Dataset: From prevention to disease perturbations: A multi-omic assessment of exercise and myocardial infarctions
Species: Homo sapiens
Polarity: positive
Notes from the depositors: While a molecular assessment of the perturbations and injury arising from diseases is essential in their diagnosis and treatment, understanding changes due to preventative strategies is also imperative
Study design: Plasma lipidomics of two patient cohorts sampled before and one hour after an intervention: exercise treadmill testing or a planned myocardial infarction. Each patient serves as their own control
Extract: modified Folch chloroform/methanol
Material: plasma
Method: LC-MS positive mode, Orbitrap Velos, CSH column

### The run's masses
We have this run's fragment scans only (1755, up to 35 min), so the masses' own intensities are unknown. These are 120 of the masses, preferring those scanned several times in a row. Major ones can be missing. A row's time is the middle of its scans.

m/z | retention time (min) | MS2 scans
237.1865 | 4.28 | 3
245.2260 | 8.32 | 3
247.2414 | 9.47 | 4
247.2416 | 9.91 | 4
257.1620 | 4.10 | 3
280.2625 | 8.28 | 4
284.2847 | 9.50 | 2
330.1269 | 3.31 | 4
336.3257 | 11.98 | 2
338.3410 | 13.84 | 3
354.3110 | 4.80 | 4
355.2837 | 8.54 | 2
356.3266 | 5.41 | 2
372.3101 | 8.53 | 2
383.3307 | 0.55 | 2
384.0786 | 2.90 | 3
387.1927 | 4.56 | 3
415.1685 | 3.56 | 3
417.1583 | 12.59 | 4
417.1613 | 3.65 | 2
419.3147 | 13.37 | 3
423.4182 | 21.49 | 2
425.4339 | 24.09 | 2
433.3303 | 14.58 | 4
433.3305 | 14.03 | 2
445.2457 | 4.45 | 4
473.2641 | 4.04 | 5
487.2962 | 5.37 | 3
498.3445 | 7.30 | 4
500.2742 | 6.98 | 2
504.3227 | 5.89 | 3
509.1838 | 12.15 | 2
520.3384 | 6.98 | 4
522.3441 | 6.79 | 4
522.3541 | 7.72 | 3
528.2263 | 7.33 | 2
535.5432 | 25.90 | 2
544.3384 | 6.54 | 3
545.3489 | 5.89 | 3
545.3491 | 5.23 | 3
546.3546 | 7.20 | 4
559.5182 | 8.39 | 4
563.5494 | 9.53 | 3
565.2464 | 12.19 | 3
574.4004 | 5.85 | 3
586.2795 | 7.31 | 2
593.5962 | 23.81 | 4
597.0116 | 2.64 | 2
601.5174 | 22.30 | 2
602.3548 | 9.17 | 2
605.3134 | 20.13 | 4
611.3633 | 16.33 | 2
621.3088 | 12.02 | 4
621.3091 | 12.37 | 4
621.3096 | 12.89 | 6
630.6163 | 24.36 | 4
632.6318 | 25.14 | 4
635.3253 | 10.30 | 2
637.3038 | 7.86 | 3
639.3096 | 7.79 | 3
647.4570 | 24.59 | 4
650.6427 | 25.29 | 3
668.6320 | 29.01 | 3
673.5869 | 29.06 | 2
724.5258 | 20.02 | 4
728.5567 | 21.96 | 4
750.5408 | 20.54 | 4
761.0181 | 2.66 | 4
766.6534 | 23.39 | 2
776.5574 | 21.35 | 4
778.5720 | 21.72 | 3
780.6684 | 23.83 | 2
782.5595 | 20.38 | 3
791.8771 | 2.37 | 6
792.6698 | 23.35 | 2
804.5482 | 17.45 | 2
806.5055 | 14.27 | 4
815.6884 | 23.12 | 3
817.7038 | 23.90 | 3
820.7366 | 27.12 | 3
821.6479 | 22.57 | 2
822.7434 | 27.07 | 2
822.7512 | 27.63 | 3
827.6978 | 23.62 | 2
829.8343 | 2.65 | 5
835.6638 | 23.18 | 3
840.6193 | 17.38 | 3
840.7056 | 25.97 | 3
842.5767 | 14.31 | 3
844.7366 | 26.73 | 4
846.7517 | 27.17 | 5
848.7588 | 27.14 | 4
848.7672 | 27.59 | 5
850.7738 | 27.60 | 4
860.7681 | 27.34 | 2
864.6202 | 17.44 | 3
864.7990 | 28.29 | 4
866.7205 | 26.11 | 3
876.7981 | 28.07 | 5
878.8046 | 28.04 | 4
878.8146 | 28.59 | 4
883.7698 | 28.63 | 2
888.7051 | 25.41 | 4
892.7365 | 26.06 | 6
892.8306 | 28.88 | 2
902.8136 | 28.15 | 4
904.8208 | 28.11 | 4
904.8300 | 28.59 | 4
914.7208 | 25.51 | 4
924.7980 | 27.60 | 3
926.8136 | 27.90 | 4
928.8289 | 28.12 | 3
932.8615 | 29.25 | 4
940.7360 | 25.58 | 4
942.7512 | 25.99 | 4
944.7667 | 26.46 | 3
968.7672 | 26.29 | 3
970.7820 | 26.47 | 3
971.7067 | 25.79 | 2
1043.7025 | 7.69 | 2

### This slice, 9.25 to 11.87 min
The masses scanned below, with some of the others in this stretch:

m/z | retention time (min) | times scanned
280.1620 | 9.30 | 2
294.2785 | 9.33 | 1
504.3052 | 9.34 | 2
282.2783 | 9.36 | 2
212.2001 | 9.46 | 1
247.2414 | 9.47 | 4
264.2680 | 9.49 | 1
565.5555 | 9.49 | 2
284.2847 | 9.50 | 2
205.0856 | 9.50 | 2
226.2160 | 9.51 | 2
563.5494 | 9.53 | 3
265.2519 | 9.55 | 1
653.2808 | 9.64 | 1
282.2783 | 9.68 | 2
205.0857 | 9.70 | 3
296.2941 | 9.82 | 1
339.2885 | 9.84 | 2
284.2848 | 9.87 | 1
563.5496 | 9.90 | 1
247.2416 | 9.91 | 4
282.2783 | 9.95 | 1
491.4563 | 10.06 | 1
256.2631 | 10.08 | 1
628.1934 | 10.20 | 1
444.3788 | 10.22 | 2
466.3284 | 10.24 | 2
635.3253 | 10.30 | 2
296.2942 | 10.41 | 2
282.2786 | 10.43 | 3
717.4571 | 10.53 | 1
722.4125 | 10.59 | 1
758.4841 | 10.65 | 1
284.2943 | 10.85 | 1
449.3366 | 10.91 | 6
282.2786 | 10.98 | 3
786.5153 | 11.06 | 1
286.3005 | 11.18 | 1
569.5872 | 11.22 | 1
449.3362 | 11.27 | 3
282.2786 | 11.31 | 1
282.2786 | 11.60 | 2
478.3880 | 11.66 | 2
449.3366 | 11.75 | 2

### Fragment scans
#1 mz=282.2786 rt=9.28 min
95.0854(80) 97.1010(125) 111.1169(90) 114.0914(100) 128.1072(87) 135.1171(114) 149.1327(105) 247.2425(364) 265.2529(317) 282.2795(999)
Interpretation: A weak lead: FA 18:1 amide, C18H35NO, [M+H]+. Confidence 0.61.
Peak formulas, by exact mass: 95.0854 C7H11+; 97.1010 C7H13+; 111.1169 C8H15+; 114.0914 C6H12NO+; 128.1072 C7H14NO+; 135.1171 C10H15+; 149.1327 C11H17+; 247.2425 C18H31+ (loss of H2O + NH3); 265.2529 C18H33O+ (loss of NH3); 282.2795 C18H36NO+ precursor

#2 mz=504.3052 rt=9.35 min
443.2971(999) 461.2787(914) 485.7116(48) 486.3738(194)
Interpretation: Ion formula C23H48NNaO7P+; adduct and structure open. This scan alone may not settle the call.

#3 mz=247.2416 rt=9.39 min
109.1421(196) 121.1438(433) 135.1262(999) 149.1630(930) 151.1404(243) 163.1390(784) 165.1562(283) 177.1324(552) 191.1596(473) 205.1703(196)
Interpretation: Ion formula C18H31+; adduct and structure open. This scan alone may not settle the call. Some main peaks are unassigned, so the spectrum may be mixed.

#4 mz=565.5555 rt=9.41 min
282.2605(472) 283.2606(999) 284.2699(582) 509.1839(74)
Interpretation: Tentative composition C36H71N2O2+. What was isolated is the M+2 isotope of that ion.

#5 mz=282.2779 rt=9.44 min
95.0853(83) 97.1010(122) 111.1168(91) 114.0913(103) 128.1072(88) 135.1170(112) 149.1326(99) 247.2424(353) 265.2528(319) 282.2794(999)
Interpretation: A weak lead: FA 18:1 amide, C18H35NO, [M+H]+. Confidence 0.61.
Peak formulas, by exact mass: 95.0853 C7H11+; 97.1010 C7H13+; 111.1168 C8H15+; 114.0913 C6H12NO+; 128.1072 C7H14NO+; 135.1170 C10H15+; 149.1326 C11H17+; 247.2424 C18H31+ (loss of H2O + NH3); 265.2528 C18H33O+ (loss of NH3); 282.2794 C18H36NO+ precursor

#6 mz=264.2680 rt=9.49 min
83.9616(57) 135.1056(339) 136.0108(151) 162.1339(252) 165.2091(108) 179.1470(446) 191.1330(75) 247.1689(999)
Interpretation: Tentative composition C18H34N+. This scan alone may not settle the call.

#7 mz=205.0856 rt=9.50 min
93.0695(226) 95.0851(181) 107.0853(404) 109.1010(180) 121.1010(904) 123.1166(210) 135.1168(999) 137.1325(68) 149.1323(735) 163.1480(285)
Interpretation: Ion formula C12H13O3+; adduct and structure open.

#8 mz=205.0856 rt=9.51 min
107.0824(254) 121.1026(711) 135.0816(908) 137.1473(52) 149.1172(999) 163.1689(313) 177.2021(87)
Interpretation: Ion formula C12H13O3+; adduct and structure open. This scan alone may not settle the call.

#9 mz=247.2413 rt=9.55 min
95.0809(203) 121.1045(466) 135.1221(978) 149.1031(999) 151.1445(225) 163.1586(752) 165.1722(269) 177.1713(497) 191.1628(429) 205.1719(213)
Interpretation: Tentative composition C18H31+. This scan alone may not settle the call. Some main peaks are unassigned, so the spectrum may be mixed.

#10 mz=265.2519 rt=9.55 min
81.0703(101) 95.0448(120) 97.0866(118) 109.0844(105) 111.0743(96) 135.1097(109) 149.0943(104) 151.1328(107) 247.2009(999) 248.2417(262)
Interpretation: Tentative composition C18H33O+. This scan alone may not settle the call. Some main peaks are unassigned, so the spectrum may be mixed.

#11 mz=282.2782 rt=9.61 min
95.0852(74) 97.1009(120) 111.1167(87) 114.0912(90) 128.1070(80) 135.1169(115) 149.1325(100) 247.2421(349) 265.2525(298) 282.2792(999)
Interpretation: A weak lead: FA 18:1 amide, C18H35NO, [M+H]+. Confidence 0.61.
Peak formulas, by exact mass: 95.0852 C7H11+; 97.1009 C7H13+; 111.1167 C8H15+; 114.0912 C6H12NO+; 128.1070 C7H14NO+; 135.1169 C10H15+; 149.1325 C11H17+; 247.2421 C18H31+ (loss of H2O + NH3); 265.2525 C18H33O+ (loss of NH3); 282.2792 C18H36NO+ precursor

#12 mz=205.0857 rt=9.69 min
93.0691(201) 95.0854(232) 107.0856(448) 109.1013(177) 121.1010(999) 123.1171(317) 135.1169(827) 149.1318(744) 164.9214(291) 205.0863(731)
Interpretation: Ion formula C12H13O3+; adduct and structure open.

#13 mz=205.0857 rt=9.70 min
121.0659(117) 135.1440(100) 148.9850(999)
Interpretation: Ion formula C12H13O3+; adduct and structure open. This scan alone may not settle the call. Some main peaks are unassigned, so the spectrum may be mixed.

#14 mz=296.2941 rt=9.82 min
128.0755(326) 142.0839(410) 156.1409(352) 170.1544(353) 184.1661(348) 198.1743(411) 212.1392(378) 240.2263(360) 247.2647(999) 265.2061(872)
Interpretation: Tentative composition C19H38NO+. Some main peaks are unassigned, so the spectrum may be mixed.

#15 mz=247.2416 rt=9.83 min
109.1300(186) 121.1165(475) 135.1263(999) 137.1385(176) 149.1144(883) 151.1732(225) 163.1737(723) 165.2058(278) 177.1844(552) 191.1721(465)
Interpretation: Ion formula C18H31+; adduct and structure open. This scan alone may not settle the call. Some main peaks are unassigned, so the spectrum may be mixed.

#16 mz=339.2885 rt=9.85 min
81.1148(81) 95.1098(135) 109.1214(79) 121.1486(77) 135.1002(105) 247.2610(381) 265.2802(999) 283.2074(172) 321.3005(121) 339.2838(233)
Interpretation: Ion formula C21H39O3+; adduct and structure open. This scan alone may not settle the call. Some main peaks are unassigned, so the spectrum may be mixed.

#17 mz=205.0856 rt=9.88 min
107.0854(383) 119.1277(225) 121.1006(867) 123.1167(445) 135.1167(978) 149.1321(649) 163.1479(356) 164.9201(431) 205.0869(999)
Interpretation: Ion formula C12H13O3+; adduct and structure open. This scan alone may not settle the call.

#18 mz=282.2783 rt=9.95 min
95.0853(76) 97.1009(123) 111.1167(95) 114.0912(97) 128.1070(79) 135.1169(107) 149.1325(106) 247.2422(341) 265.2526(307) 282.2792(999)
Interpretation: Lipid FA 18:1 amide (C18H35NO, [M+H]+), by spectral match. Compound class: fatty acid amide.
Peak formulas, by exact mass: 95.0853 C7H11+; 97.1009 C7H13+; 111.1167 C8H15+; 114.0912 C6H12NO+; 128.1070 C7H14NO+; 135.1169 C10H15+; 149.1325 C11H17+; 247.2422 C18H31+ (loss of H2O + NH3); 265.2526 C18H33O+ (loss of NH3); 282.2792 C18H36NO+ precursor

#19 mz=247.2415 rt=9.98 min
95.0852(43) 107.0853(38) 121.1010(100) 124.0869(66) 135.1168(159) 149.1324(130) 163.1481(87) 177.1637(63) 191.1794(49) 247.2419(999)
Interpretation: Ion formula C18H31+; adduct and structure open. Confidence 1.00.
Peak formulas, by exact mass: 95.0852 C7H11+; 107.0853 C8H11+; 121.1010 C9H13+; 135.1168 C10H15+; 149.1324 C11H17+ (loss of C7H14); 163.1481 C12H19+ (loss of C6H12); 177.1637 C13H21+ (loss of C5H10); 191.1794 C14H23+ (loss of C4H8); 247.2419 C18H31+ precursor

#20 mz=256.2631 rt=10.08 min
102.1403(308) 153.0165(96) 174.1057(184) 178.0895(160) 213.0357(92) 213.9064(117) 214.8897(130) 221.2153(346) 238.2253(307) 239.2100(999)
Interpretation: Tentative composition C16H34NO+. This scan alone may not settle the call.

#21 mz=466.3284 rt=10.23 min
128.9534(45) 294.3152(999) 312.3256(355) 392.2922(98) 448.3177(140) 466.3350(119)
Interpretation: Ion C23H49NO6P+, likely [M+H]+ of C23H48NO6P; structure open. Confidence 0.98. Class: Glycerophospholipids.
Peak formulas, by exact mass: 294.3152 C20H40N+; 312.3256 C20H42NO+; 392.2922 C20H43NO4P+ (loss of C3H6O2); 448.3177 C23H47NO5P+ (loss of H2O)

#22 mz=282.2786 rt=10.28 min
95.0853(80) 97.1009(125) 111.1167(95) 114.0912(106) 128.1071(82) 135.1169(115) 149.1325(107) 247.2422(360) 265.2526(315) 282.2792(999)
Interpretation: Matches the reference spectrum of FA 18:1 amide: C18H35NO, ion [M+H]+. Double-bond position and branching are not determined.
Peak formulas, by exact mass: 95.0853 C7H11+; 97.1009 C7H13+; 111.1167 C8H15+; 114.0912 C6H12NO+; 128.1071 C7H14NO+; 135.1169 C10H15+; 149.1325 C11H17+; 247.2422 C18H31+ (loss of H2O + NH3); 265.2526 C18H33O+ (loss of NH3); 282.2792 C18H36NO+ precursor

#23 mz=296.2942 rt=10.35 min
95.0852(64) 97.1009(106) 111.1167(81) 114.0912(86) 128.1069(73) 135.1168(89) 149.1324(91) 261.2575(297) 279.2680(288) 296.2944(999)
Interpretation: Ion formula C19H38NO+; adduct and structure open. Confidence 0.99.
Peak formulas, by exact mass: 95.0852 C7H11+; 97.1009 C7H13+; 111.1167 C8H15+; 114.0912 C6H12NO+; 128.1069 C7H14NO+; 135.1168 C10H15+; 149.1324 C11H17+; 261.2575 C19H33+ (loss of H2O + NH3); 279.2680 C19H35O+ (loss of NH3); 296.2944 C19H38NO+ precursor

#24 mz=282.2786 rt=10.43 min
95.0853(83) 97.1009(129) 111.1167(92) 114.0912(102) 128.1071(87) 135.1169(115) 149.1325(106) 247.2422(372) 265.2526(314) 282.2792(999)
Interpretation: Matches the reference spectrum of FA 18:1 amide: C18H35NO, ion [M+H]+.
Peak formulas, by exact mass: 95.0853 C7H11+; 97.1009 C7H13+; 111.1167 C8H15+; 114.0912 C6H12NO+; 128.1071 C7H14NO+; 135.1169 C10H15+; 149.1325 C11H17+; 247.2422 C18H31+ (loss of H2O + NH3); 265.2526 C18H33O+ (loss of NH3); 282.2792 C18H36NO+ precursor

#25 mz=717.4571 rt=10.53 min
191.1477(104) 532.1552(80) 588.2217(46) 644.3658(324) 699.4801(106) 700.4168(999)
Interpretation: Tentative composition C42H61N4O6+. This scan alone may not settle the call.

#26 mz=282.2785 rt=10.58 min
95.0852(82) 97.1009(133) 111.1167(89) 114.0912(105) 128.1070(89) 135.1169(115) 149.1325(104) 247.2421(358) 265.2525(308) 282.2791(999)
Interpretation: FA 18:1 amide, C18H35NO, [M+H]+ (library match).
Peak formulas, by exact mass: 95.0852 C7H11+; 97.1009 C7H13+; 111.1167 C8H15+; 114.0912 C6H12NO+; 128.1070 C7H14NO+; 135.1169 C10H15+; 149.1325 C11H17+; 247.2421 C18H31+ (loss of H2O + NH3); 265.2525 C18H33O+ (loss of NH3); 282.2791 C18H36NO+ precursor

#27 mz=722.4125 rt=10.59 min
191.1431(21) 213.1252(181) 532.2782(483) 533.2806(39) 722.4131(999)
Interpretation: Tentatively Antioxidant TH-1790, Cc1cc(C(C)(C)C)c(O)c(C)c1Cn1c(=O)n(Cc2c(C)cc(C(C)(C)C)c(O)c2C)c(=O)n(Cc2c(C)cc(C(C)(C)C)c(O)c2C)c1=O (C42H57N3O6, [M+Na]+). Confidence 0.57. Class: Benzene and substituted derivatives.
Peak formulas, by exact mass: 191.1431 C13H19O+; 213.1252 C13H18NaO+; 532.2782 C29H39N3NaO5+; 722.4131 C42H57N3NaO6+ precursor
Possible structures for C42H57N3O6 [M+Na]+ (probability): Antioxidant TH-1790, Cc1cc(C(C)(C)C)c(O)c(C)c1Cn1c(=O)n(Cc2c(C)cc(C(C)(C)C)c(O)c2C)c(=O)n(Cc2c(C)cc(C(C)(C)C)c(O)c2C)c1=O, p=0.57; CCc1cc(Cn2c(=O)n(Cc3cc(CC)c(O)c(C(C)(C)C)c3)c(=O)n(Cc3cc(CC)c(O)c(C(C)(C)C)c3)c2=O)cc(C(C)(C)C)c1O, p=0.04; CC(C)c1cc(Cn2c(=O)n(Cc3cc(C(C)C)c(O)c(C(C)C)c3)c(=O)n(Cc3cc(C(C)C)c(O)c(C(C)C)c3)c2=O)cc(C(C)C)c1O, p=0.04; none of these, p=0.35

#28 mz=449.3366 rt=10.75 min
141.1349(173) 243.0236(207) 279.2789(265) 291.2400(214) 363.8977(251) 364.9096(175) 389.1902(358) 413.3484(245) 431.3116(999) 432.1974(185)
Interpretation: Tentative composition C26H45N2O4+. This scan alone may not settle the call.

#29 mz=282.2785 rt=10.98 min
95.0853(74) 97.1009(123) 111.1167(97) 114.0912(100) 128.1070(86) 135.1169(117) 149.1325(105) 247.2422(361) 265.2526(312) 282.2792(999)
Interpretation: A weak lead: FA 18:1 amide, C18H35NO, [M+H]+. Confidence 0.61.
Peak formulas, by exact mass: 95.0853 C7H11+; 97.1009 C7H13+; 111.1167 C8H15+; 114.0912 C6H12NO+; 128.1070 C7H14NO+; 135.1169 C10H15+; 149.1325 C11H17+; 247.2422 C18H31+ (loss of H2O + NH3); 265.2526 C18H33O+ (loss of NH3); 282.2792 C18H36NO+ precursor

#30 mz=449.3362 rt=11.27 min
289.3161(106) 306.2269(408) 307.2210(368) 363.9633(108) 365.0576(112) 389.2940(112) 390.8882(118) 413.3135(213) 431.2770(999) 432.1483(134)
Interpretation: Tentative composition C26H45N2O4+. This scan alone may not settle the call.

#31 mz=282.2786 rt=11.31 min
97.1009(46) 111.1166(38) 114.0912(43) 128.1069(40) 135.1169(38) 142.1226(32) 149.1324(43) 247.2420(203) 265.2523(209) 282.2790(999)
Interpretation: A weak lead: FA 18:1 amide, C18H35NO, [M+H]+. Confidence 0.55.
Peak formulas, by exact mass: 97.1009 C7H13+; 111.1166 C8H15+; 114.0912 C6H12NO+; 128.1069 C7H14NO+; 135.1169 C10H15+; 142.1226 C8H16NO+; 149.1324 C11H17+; 247.2420 C18H31+ (loss of H2O + NH3); 265.2523 C18H33O+ (loss of NH3); 282.2790 C18H36NO+ precursor

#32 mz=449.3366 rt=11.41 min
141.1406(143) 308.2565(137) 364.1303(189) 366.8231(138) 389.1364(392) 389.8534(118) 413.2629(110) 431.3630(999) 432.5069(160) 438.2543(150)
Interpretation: Tentative composition C26H45N2O4+. This scan alone may not settle the call. Some main peaks are unassigned, so the spectrum may be mixed.

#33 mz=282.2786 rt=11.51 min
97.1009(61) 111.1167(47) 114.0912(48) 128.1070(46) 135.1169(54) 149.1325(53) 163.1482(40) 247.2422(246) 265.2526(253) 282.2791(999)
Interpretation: A weak lead: FA 18:1 amide, C18H35NO, [M+H]+. Confidence 0.61.
Peak formulas, by exact mass: 97.1009 C7H13+; 111.1167 C8H15+; 114.0912 C6H12NO+; 128.1070 C7H14NO+; 135.1169 C10H15+; 149.1325 C11H17+; 247.2422 C18H31+ (loss of H2O + NH3); 265.2526 C18H33O+ (loss of NH3); 282.2791 C18H36NO+ precursor

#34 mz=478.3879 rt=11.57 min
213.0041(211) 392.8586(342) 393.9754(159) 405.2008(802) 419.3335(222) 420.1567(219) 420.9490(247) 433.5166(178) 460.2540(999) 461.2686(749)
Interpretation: Tentative composition C29H52NO4+. This scan alone may not settle the call. Some main peaks are unassigned, so the spectrum may be mixed.

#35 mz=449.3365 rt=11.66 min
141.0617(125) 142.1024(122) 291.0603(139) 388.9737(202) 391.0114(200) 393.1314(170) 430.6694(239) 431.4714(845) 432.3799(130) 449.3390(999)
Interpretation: Tentative composition C26H45N2O4+. This scan alone may not settle the call. Some main peaks are unassigned, so the spectrum may be mixed.

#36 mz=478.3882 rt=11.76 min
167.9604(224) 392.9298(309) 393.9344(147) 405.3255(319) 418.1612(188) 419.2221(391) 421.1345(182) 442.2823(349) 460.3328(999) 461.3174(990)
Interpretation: Tentative composition C29H52NO4+. Some main peaks are unassigned, so the spectrum may be mixed.

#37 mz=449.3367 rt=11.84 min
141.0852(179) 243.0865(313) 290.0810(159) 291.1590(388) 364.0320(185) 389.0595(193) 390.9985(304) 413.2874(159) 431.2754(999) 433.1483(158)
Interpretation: Tentative composition C26H45N2O4+. This scan alone may not settle the call. Some main peaks are unassigned, so the spectrum may be mixed.

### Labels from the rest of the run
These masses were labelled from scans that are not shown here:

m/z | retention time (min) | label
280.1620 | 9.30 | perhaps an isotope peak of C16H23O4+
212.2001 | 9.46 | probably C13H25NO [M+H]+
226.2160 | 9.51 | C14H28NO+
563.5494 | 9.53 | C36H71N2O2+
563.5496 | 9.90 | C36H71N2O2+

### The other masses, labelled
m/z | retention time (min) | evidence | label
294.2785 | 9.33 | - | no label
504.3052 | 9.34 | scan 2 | probably C23H48NNaO7P+
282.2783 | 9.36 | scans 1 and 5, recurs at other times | tentatively FA 18:1 amide, C18H35NO [M+H]+, usually a lab contaminant (perhaps background, or a peak's tail)
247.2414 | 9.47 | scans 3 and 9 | probably C18H31+ (the spectrum may be mixed)
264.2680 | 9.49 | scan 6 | tentatively C18H34N+
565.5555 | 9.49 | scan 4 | perhaps an isotope peak of C36H71N2O2+
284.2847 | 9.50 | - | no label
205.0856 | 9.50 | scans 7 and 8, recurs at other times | probably C12H13O3+ (perhaps background, or a peak's tail)
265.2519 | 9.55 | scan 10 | tentatively C18H33O+ (the spectrum may be mixed)
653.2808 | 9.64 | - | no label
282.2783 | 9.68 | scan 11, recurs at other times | tentatively FA 18:1 amide, C18H35NO [M+H]+, usually a lab contaminant (perhaps background, or a peak's tail)
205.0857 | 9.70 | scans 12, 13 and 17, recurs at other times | probably C12H13O3+ (perhaps background, or a peak's tail)
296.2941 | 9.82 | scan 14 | tentatively C19H38NO+ (the spectrum may be mixed)
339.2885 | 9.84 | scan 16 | probably C21H39O3+ (the spectrum may be mixed)
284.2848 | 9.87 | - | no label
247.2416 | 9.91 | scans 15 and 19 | probably C18H31+ (the spectrum may be mixed)
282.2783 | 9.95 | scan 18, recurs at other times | putatively FA 18:1 amide, C18H35NO [M+H]+, usually a lab contaminant (perhaps background, or a peak's tail)
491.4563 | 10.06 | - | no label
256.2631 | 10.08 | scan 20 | tentatively C16H34NO+
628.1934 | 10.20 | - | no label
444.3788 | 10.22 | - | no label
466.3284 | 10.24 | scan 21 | probably C23H48NO6P [M+H]+
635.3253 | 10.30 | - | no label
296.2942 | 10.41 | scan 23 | C19H38NO+
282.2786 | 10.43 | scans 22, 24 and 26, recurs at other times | putatively FA 18:1 amide, C18H35NO [M+H]+, usually a lab contaminant (perhaps background, or a peak's tail)
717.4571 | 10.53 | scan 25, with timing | probably [M+NH4]+ of the molecule that gives 722.4125 (tentatively Antioxidant TH-1790), usually a lab contaminant
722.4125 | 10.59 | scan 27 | tentatively Antioxidant TH-1790, C42H57N3O6 [M+Na]+, usually a lab contaminant
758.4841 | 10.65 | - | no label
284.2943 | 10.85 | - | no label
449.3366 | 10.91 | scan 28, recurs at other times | tentatively C26H45N2O4+ (perhaps background, or a peak's tail)
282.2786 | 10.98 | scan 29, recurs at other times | tentatively FA 18:1 amide, C18H35NO [M+H]+, usually a lab contaminant (perhaps background, or a peak's tail)
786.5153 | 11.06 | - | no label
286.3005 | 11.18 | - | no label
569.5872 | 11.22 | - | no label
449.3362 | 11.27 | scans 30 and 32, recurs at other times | tentatively C26H45N2O4+ (perhaps background, or a peak's tail)
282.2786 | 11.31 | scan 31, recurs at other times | tentatively FA 18:1 amide, C18H35NO [M+H]+, usually a lab contaminant (perhaps background, or a peak's tail)
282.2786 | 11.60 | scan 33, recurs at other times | tentatively FA 18:1 amide, C18H35NO [M+H]+, usually a lab contaminant (perhaps background, or a peak's tail)
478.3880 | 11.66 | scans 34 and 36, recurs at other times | tentatively C29H52NO4+ (the spectrum may be mixed) (perhaps background, or a peak's tail)
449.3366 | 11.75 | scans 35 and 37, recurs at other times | tentatively C26H45N2O4+ (the spectrum may be mixed) (perhaps background, or a peak's tail)

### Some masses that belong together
- At 10.59 min, 2 masses probably come from one molecule, tentatively Antioxidant TH-1790 (C42H57N3O6), usually a lab contaminant: 722.4125 [M+Na]+ and 717.4571 [M+NH4]+.